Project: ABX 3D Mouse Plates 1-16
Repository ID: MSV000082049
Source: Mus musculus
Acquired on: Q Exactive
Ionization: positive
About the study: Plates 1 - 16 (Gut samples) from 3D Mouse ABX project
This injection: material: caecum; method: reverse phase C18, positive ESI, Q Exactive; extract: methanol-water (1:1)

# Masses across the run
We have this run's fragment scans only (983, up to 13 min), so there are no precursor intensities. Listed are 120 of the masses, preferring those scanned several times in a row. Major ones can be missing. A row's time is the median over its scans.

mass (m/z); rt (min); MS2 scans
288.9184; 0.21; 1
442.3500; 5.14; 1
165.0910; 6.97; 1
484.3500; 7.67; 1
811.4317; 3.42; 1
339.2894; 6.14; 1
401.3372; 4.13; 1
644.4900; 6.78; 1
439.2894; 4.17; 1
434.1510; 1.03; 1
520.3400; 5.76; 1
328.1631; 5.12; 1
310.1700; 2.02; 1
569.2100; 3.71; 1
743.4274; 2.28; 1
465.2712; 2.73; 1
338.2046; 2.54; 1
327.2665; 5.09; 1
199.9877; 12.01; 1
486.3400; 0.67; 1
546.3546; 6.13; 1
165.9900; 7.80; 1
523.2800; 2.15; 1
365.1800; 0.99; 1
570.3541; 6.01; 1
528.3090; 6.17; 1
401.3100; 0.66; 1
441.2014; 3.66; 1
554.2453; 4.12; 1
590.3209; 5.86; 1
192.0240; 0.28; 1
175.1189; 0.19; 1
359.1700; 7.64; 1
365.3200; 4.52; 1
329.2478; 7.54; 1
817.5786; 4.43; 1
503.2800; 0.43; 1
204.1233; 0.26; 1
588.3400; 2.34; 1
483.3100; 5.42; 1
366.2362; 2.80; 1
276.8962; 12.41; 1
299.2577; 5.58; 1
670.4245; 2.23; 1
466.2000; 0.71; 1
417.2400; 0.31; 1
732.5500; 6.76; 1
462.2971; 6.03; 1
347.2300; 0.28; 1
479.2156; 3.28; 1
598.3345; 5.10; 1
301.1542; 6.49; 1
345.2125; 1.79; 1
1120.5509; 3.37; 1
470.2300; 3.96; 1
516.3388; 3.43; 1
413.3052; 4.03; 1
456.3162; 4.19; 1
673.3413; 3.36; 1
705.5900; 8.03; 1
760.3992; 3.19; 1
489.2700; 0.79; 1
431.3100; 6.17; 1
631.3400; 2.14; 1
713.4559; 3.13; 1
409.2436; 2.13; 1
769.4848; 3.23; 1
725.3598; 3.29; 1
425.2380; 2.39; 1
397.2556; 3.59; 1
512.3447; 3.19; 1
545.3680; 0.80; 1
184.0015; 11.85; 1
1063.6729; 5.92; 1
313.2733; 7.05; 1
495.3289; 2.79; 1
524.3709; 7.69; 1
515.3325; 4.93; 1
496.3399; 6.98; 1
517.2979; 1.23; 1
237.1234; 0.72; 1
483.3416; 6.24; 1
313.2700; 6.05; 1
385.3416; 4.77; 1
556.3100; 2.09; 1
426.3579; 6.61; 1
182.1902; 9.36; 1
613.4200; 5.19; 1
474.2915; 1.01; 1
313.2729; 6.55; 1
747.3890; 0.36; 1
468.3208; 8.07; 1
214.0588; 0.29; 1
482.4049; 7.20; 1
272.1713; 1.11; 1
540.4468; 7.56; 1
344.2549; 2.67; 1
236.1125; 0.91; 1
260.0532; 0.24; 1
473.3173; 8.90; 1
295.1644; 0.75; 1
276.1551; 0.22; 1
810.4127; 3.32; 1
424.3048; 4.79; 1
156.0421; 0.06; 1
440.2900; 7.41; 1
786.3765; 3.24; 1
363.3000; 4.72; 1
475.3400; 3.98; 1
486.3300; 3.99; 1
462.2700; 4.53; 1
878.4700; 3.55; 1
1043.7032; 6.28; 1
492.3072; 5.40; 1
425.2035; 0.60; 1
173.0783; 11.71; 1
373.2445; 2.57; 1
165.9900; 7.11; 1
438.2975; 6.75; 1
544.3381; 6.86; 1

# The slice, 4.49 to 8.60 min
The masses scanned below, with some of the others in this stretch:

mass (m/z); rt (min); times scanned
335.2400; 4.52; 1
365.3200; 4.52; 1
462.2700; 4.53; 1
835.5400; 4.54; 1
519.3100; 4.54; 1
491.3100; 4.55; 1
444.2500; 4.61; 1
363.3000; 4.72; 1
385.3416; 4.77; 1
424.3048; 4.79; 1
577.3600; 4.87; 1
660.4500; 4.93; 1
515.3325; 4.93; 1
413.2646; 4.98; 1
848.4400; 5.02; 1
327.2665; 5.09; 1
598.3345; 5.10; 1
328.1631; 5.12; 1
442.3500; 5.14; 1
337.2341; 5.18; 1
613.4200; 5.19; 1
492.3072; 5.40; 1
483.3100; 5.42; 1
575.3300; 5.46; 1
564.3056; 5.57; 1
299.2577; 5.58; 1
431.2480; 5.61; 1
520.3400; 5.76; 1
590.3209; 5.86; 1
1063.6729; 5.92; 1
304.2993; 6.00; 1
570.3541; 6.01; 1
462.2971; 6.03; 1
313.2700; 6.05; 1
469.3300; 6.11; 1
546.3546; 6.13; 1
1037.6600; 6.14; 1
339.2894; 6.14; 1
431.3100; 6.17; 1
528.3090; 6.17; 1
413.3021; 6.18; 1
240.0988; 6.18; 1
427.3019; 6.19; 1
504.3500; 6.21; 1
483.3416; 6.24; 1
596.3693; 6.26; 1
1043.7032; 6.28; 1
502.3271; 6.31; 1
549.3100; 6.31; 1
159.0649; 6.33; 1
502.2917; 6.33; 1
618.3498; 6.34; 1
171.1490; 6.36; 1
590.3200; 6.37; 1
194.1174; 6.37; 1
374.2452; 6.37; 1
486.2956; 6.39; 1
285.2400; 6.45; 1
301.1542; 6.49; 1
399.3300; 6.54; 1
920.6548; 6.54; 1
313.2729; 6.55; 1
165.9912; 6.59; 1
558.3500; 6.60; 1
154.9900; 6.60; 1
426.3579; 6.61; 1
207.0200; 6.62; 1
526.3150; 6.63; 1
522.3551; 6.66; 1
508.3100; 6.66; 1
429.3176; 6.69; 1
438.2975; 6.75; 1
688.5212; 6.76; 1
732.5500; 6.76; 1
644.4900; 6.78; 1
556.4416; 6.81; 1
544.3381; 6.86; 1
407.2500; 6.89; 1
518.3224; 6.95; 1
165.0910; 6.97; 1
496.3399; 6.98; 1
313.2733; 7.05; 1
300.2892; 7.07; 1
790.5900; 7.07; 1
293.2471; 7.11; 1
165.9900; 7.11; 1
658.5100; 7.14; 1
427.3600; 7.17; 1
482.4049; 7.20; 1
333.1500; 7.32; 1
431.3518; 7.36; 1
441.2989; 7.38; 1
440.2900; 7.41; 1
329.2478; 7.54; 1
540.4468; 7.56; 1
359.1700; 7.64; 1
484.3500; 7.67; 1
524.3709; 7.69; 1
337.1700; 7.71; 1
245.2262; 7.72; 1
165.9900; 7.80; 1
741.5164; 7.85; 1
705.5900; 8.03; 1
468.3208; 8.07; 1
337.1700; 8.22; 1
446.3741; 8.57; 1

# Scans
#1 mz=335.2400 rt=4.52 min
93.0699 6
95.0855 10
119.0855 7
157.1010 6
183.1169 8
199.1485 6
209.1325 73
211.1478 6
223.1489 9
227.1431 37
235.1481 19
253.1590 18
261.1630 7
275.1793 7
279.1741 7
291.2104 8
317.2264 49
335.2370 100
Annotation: Small ions: 119.0855 C9H11+, 95.0855 C7H11+, 93.0699 C7H9+.

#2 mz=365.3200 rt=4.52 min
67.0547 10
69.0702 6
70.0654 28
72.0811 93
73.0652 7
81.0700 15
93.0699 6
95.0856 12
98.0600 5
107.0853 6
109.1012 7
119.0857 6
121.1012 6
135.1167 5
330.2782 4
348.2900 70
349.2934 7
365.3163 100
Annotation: Small ions: 95.0856 C7H11+, 81.0700 C6H9+, 72.0811 C4H10N+, 70.0654 C4H8N+, 67.0547 C5H7+.

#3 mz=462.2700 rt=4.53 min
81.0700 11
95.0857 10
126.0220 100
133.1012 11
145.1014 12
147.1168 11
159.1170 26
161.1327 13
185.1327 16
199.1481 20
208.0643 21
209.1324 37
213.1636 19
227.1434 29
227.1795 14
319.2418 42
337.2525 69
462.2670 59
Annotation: Small ions: 161.1327 C12H17+, 159.1170 C12H15+, 145.1014 C11H13+, 133.1012 C10H13+, 81.0700 C6H9+.

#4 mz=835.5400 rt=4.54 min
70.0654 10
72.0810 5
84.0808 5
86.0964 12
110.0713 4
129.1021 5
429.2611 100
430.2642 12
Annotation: Small ions: 86.0964 C5H12N+, 84.0808 C5H10N+, 70.0654 C4H8N+.

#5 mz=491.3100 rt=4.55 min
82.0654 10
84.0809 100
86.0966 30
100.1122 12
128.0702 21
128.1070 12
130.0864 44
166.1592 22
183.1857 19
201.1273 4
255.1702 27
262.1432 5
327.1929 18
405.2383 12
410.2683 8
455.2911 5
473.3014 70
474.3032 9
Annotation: Fragment formulas: 473.3014 C27H41N2O5+, 84.0809 C5H10N+. Tentative composition C27H43N2O6+.

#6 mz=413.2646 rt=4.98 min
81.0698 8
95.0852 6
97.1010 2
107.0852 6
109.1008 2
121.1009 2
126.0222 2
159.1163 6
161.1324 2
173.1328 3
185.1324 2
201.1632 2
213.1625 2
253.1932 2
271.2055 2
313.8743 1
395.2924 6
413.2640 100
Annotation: Tentative composition C24H38NaO4+. A better scan would help confirm this.
Possible structures for C24H38O4 [M+Na]+ (probability): 12-Ketolithocholic acid, CC(CCC(=O)O)C1CCC2C3CCC4CC(O)CCC4(C)C3CC(=O)C12C: 0.13; 3a,7k-chenodeoxy-cholic-acid, CC(CCC(=O)O)C1CCC2C3C(=O)CC4CC(O)CCC4(C)C3CCC12C: 0.06; CC(CCC(=O)O)C1CCC2C3CC(=O)C4CC(O)CCC4(C)C3CCC12C: 0.04; something else: 0.77

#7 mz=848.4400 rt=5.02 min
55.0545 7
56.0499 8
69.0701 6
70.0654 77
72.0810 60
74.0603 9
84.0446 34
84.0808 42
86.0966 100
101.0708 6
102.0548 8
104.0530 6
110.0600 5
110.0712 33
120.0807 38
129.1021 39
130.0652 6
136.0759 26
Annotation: Small ions: 129.1021 C6H13N2O+, 86.0966 C5H12N+, 84.0808 C5H10N+, 72.0810 C4H10N+, 70.0654 C4H8N+.

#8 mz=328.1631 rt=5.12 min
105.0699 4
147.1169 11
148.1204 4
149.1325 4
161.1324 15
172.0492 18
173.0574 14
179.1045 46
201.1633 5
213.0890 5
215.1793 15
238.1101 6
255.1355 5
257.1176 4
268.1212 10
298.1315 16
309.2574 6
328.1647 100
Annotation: Small ions: 161.1324 C12H17+, 149.1325 C11H17+, 147.1169 C11H15+, 105.0699 C8H9+.

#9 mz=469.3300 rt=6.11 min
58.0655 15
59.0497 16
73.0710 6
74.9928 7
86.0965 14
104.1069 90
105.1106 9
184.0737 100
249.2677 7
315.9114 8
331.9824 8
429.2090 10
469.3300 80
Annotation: Formula candidates: C22H49N2O6S+ 0.30. Small ions: 104.1069 C5H14NO+, 86.0965 C5H12N+, 59.0497 C3H7O+, 58.0655 C3H8N+.

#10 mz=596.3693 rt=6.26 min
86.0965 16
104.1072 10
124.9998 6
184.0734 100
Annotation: Fragments: 184.0734 C5H15NO4P+, 86.0965 C5H12N+. Fragments are those of a lysophosphatidylcholine. Mass fits LPC 24:6, C32H54NO7P, as [M+H]+. Double-bond position and branching are not determined.

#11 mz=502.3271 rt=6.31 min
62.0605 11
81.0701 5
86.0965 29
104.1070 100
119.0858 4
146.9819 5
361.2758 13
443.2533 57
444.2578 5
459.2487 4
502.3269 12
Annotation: Assigned product ions: 443.2533 C21H41NaO6P+, 104.1070 C5H14NO+. Likely formula C24H50NO6P ([M+Na]+, ion C24H50NNaO6P+).

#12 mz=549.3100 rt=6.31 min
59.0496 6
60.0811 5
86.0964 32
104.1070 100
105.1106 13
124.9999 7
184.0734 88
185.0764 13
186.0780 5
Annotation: Small ions: 104.1070 C5H14NO+, 86.0964 C5H12N+, 59.0496 C3H7O+.

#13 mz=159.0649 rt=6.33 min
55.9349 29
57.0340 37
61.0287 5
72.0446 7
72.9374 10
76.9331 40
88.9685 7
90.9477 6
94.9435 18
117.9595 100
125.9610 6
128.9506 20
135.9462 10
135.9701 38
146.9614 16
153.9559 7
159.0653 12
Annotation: Tentative composition C7H11O4+. A better scan would help confirm this. Some main peaks are unassigned, so the spectrum may be mixed.

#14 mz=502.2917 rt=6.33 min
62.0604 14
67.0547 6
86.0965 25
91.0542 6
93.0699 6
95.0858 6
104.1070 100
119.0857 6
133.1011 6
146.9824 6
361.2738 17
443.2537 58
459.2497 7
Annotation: Likely formula C23H46NO7P ([M+Na]+, ion C23H46NNaO7P+). A better scan would help confirm this.

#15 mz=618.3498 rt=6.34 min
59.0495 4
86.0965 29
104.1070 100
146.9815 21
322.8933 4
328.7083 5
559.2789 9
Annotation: Elutes with scan 10, and the two masses fit one molecule, C32H54NO7P, as [M+H]+ there and [M+Na]+ here. Assigned ions: 104.1070 C5H14NO+, 86.0965 C5H12N+. Probably LPC 24:6, C32H54NO7P, as [M+Na]+.

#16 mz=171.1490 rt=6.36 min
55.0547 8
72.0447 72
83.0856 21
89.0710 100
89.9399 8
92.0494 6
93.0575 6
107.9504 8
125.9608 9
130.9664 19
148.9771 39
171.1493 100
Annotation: Assigned product ions: 89.0710 C3H9N2O+, 72.0447 C3H6NO+. Tentatively 3-Cyclohexyl-1,1-dimethylurea, CN(C)C(=O)NC1CCCCC1 (C9H18N2O, [M+H]+).
Possible structures for C9H18N2O [M+H]+ (probability): 3-Cyclohexyl-1,1-dimethylurea, CN(C)C(=O)NC1CCCCC1: 0.58; something else: 0.42

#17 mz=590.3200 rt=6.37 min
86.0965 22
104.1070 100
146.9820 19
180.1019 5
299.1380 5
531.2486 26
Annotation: Fragment formulas: 531.2486 C27H41NaO7P+, 299.1380 C13H25NaO4P+, 180.1019 C10H14NO2+, 146.9820 C2H5NaO4P+, 104.1070 C5H14NO+, 86.0965 C5H12N+. A weak lead: LPC 22:6, C30H50NO7P, [M+Na]+.

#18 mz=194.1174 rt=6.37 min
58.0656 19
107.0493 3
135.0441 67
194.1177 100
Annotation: Assigned ions: 135.0441 C8H7O2+, 58.0656 C3H8N+. Tentatively (4-carboxyphenyl)methyl-trimethylazanium, C[N+](C)(C)Cc1ccc(C(=O)O)cc1 (C11H16NO2, [M]+).
Possible structures for C11H16NO2 [M]+ (probability): (4-carboxyphenyl)methyl-trimethylazanium, C[N+](C)(C)Cc1ccc(C(=O)O)cc1: 0.58; (3-carboxyphenyl)methyl-trimethylazanium, C[N+](C)(C)Cc1cccc(C(=O)O)c1: 0.06; something else: 0.36

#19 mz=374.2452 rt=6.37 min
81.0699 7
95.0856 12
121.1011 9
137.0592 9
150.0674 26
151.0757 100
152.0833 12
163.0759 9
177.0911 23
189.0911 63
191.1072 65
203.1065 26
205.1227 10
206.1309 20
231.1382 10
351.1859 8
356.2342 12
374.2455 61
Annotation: Formula candidates: C19H37NO4P+ 0.57. The first would be C19H36NO4P as [M+H]+. Assuming C19H37NO4P+: fragments: 356.2342 C19H35NO3P+, 95.0856 C7H11+. Neutral losses: H2O to 356.2342.

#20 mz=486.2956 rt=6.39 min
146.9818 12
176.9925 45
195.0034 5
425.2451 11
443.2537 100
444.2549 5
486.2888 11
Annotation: Assigned ions: 443.2537 C21H41NaO6P+, 176.9925 C3H7NaO5P+, 146.9818 C2H5NaO4P+. Probably LPE O-18:2, C23H46NO6P, as [M+Na]+.

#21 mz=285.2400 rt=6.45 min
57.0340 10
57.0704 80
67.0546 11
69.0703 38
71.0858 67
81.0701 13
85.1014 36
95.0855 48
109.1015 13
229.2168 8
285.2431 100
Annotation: Small ions: 85.1014 C6H13+, 81.0701 C6H9+, 71.0858 C5H11+, 69.0703 C5H9+, 57.0704 C4H9+.

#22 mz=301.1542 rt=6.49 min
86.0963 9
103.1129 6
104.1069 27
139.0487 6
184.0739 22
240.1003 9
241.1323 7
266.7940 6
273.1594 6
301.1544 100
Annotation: Neutral losses: CO to 273.1594, C2H4O2 to 241.1323. Small ions: 104.1069 C5H14NO+, 86.0963 C5H12N+.

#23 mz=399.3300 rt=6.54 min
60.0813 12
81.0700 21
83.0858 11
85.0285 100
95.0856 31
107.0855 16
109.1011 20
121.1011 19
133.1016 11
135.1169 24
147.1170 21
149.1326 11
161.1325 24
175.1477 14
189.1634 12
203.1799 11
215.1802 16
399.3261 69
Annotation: Small ions: 161.1325 C12H17+, 135.1169 C10H15+, 95.0856 C7H11+, 85.0285 C4H5O2+, 81.0700 C6H9+.

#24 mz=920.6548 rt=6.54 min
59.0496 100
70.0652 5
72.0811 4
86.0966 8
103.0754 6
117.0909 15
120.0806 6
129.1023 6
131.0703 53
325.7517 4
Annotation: Small ions: 131.0703 C6H11O3+, 129.1023 C6H13N2O+, 117.0909 C6H13O2+, 86.0966 C5H12N+, 59.0496 C3H7O+.

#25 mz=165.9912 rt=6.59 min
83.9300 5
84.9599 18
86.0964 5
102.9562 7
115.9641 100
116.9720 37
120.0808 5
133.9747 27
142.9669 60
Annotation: Likely inorganic or metal-containing ion.

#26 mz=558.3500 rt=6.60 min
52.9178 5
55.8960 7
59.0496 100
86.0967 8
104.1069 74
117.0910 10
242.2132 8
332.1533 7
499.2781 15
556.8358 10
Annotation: Likely formula C27H54NO7P ([M+Na]+, ion C27H54NNaO7P+). Likely class: Glycerophospholipids. A better scan would help confirm this.

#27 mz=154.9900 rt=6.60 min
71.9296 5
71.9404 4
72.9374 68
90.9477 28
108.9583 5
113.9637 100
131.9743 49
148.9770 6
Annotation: Likely inorganic or metal-containing ion.

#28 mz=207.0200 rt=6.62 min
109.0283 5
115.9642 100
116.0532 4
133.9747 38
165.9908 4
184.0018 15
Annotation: Likely inorganic or metal-containing ion. A better scan would help confirm this.

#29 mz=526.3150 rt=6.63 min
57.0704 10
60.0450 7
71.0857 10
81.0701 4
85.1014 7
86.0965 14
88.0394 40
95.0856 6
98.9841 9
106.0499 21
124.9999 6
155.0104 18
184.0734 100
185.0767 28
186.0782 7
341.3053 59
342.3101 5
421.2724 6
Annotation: Fragments: 341.3053 C21H41O3+, 184.0734 C5H15NO4P+, 88.0394 C3H6NO2+. A weak lead: LPS 18:0, C24H48NO9P, [M+H]+.

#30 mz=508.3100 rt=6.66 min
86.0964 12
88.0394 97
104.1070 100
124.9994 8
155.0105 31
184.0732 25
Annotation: Small ions: 104.1070 C5H14NO+, 88.0394 C3H6NO2+, 86.0964 C5H12N+.

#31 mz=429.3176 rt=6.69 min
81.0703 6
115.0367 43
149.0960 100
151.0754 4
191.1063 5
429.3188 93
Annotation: Likely formula C22H46O6 ([M+Na]+, ion C22H46NaO6+).

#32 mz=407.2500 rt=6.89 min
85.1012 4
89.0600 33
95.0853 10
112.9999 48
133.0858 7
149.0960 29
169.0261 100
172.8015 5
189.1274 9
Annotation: Small ions: 149.0960 C10H13O+, 133.0858 C6H13O3+, 95.0853 C7H11+, 89.0600 C4H9O2+.

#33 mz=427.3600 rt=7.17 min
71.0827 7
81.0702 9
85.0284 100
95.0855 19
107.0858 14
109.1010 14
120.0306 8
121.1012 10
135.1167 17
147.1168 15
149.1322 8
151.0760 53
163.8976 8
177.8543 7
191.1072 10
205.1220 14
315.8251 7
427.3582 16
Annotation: Formula candidates: C26H51O2S+ 0.52. The first would be C26H50O2S as [M+H]+. Assuming C26H51O2S+: assigned ions: 95.0855 C7H11+, 85.0284 C4H5O2+.

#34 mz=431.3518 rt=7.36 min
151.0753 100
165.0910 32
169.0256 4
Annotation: Assigned product ions: 165.0910 C10H13O2+, 151.0753 C9H11O2+. The ion is C28H47O3+.

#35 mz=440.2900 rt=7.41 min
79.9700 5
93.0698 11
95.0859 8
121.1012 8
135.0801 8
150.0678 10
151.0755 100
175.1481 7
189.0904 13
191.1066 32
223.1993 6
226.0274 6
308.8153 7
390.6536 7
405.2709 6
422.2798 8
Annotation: Fragment formulas: 191.1066 C12H15O2+, 151.0755 C9H11O2+. Formula only (level 4): C26H37N3O3, [M+H]+.

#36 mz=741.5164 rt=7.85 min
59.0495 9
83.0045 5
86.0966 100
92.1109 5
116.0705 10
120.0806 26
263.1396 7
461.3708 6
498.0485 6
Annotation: Fragment formulas: 120.0806 C8H10N+, 116.0705 C5H10NO2+, 86.0966 C5H12N+. Likely formula C42H68N4O7 ([M+H]+, ion C42H69N4O7+).

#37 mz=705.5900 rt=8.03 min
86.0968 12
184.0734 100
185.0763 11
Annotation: [M+H]+ of SM 34:0;O2, C39H81N2O6P (rule-based lipid annotation).

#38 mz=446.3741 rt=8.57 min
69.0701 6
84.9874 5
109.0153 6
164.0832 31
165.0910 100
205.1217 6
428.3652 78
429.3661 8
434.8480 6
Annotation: Fragments: 428.3652 C27H46N3O+, 205.1217 C13H17O2+, 165.0910 C10H13O2+, 69.0701 C5H9+. Formula C27H47N3O2 ([M+H]+), rings plus double bonds: 6. No structure assigned.

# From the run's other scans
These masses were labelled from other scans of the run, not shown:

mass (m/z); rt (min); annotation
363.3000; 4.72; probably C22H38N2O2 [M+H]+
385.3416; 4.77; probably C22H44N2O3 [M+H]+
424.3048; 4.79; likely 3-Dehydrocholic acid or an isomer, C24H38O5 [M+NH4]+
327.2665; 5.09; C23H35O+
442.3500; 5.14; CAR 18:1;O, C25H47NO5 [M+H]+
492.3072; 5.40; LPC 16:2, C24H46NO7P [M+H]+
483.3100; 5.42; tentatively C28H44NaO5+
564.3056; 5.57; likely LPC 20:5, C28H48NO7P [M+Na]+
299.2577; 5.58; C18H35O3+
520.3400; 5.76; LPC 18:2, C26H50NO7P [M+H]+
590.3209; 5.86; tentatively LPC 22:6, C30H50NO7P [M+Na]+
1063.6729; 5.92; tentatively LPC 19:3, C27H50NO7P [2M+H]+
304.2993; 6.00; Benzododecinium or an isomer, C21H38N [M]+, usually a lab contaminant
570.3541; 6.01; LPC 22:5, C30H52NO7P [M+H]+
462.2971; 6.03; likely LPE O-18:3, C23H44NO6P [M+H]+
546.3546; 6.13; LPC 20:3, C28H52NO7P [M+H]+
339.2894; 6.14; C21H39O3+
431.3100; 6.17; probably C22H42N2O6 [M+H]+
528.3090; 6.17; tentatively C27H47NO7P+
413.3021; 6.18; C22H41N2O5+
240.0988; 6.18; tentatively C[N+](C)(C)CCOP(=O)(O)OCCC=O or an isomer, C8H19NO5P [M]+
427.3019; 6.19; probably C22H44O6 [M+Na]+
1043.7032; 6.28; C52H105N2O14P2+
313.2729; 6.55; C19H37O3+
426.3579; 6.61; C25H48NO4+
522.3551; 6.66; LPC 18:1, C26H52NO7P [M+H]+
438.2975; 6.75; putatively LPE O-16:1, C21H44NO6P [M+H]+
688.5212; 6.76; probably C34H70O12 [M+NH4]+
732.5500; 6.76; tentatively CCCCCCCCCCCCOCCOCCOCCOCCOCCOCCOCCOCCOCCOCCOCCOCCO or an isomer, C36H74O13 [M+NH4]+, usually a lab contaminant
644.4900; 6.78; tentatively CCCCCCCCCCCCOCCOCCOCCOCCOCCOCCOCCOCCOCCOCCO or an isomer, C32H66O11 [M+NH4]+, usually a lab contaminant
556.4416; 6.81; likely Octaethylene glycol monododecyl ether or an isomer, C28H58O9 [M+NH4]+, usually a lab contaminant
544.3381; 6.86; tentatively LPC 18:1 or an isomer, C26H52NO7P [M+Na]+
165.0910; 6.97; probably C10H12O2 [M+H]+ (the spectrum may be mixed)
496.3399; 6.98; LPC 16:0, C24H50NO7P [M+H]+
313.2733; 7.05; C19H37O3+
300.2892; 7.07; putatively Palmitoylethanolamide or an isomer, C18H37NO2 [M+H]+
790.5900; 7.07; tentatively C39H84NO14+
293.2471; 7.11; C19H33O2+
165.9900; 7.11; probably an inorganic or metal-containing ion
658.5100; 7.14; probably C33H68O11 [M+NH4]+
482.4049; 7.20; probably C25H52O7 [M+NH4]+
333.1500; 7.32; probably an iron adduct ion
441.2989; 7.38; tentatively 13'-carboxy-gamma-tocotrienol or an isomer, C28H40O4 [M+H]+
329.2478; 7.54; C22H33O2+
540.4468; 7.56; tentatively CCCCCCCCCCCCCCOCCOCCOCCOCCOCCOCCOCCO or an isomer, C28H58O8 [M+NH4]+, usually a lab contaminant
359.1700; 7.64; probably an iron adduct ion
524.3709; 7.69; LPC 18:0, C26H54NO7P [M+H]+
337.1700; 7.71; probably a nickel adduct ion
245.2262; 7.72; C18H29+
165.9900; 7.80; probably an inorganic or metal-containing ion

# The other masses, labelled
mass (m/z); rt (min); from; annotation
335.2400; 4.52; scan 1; unknown
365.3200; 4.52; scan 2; unknown
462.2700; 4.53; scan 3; unknown
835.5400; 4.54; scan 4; unknown
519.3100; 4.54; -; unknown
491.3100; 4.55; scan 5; tentatively C27H43N2O6+
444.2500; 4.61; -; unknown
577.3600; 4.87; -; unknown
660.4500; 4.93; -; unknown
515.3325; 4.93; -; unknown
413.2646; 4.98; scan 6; tentatively C24H38NaO4+
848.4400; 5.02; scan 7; unknown
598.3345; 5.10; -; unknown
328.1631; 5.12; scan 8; unknown
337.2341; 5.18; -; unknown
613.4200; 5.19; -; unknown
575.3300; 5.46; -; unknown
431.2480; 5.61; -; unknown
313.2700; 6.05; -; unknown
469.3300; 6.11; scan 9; unknown
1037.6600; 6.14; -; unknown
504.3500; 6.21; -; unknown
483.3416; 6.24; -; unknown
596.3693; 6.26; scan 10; LPC 24:6, C32H54NO7P [M+H]+
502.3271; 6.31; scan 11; probably C24H50NO6P [M+Na]+
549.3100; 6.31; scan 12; unknown
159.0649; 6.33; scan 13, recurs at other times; tentatively C7H11O4+ (the spectrum may be mixed) (perhaps background, or a peak's tail)
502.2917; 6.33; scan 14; probably C23H46NO7P [M+Na]+
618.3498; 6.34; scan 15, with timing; probably [M+Na]+ of the molecule that gives 596.3693 (LPC 24:6)
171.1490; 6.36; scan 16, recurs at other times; tentatively 3-Cyclohexyl-1,1-dimethylurea, C9H18N2O [M+H]+ (perhaps background, or a peak's tail)
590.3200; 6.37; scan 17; tentatively LPC 22:6, C30H50NO7P [M+Na]+
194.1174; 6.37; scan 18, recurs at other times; tentatively (4-carboxyphenyl)methyl-trimethylazanium, C11H16NO2 [M]+, usually a lab contaminant (perhaps background, or a peak's tail)
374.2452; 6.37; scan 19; unknown
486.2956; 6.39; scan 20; likely LPE O-18:2, C23H46NO6P [M+Na]+
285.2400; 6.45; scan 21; unknown
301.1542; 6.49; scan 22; unknown
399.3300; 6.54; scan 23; unknown
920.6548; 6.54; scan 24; unknown
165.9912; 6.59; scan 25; probably an inorganic or metal-containing ion
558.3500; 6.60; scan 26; probably C27H54NO7P [M+Na]+
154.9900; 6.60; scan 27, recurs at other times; probably an inorganic or metal-containing ion (perhaps background, or a peak's tail)
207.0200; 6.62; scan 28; probably an inorganic or metal-containing ion
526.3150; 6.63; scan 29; tentatively LPS 18:0, C24H48NO9P [M+H]+
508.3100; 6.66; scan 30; unknown
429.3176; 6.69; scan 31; probably C22H46O6 [M+Na]+
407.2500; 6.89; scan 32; unknown
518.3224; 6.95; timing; probably [M+Na]+ of the molecule that gives 496.3399 (LPC 16:0)
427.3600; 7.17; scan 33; unknown
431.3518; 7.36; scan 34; C28H47O3+
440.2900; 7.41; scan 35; probably C26H37N3O3 [M+H]+
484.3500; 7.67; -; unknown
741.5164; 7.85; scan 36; probably C42H68N4O7 [M+H]+
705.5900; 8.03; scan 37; SM 34:0;O2, C39H81N2O6P [M+H]+
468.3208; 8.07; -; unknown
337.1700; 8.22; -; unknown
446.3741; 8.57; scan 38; probably C27H47N3O2 [M+H]+

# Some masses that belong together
- At 6.26 min, 2 masses probably come from one molecule, LPC 24:6 (C32H54NO7P): 596.3693 [M+H]+ and 618.3498 [M+Na]+.
- At 6.98 min, 2 masses probably come from one molecule, LPC 16:0 (C24H50NO7P): 496.3399 [M+H]+ and 518.3224 [M+Na]+.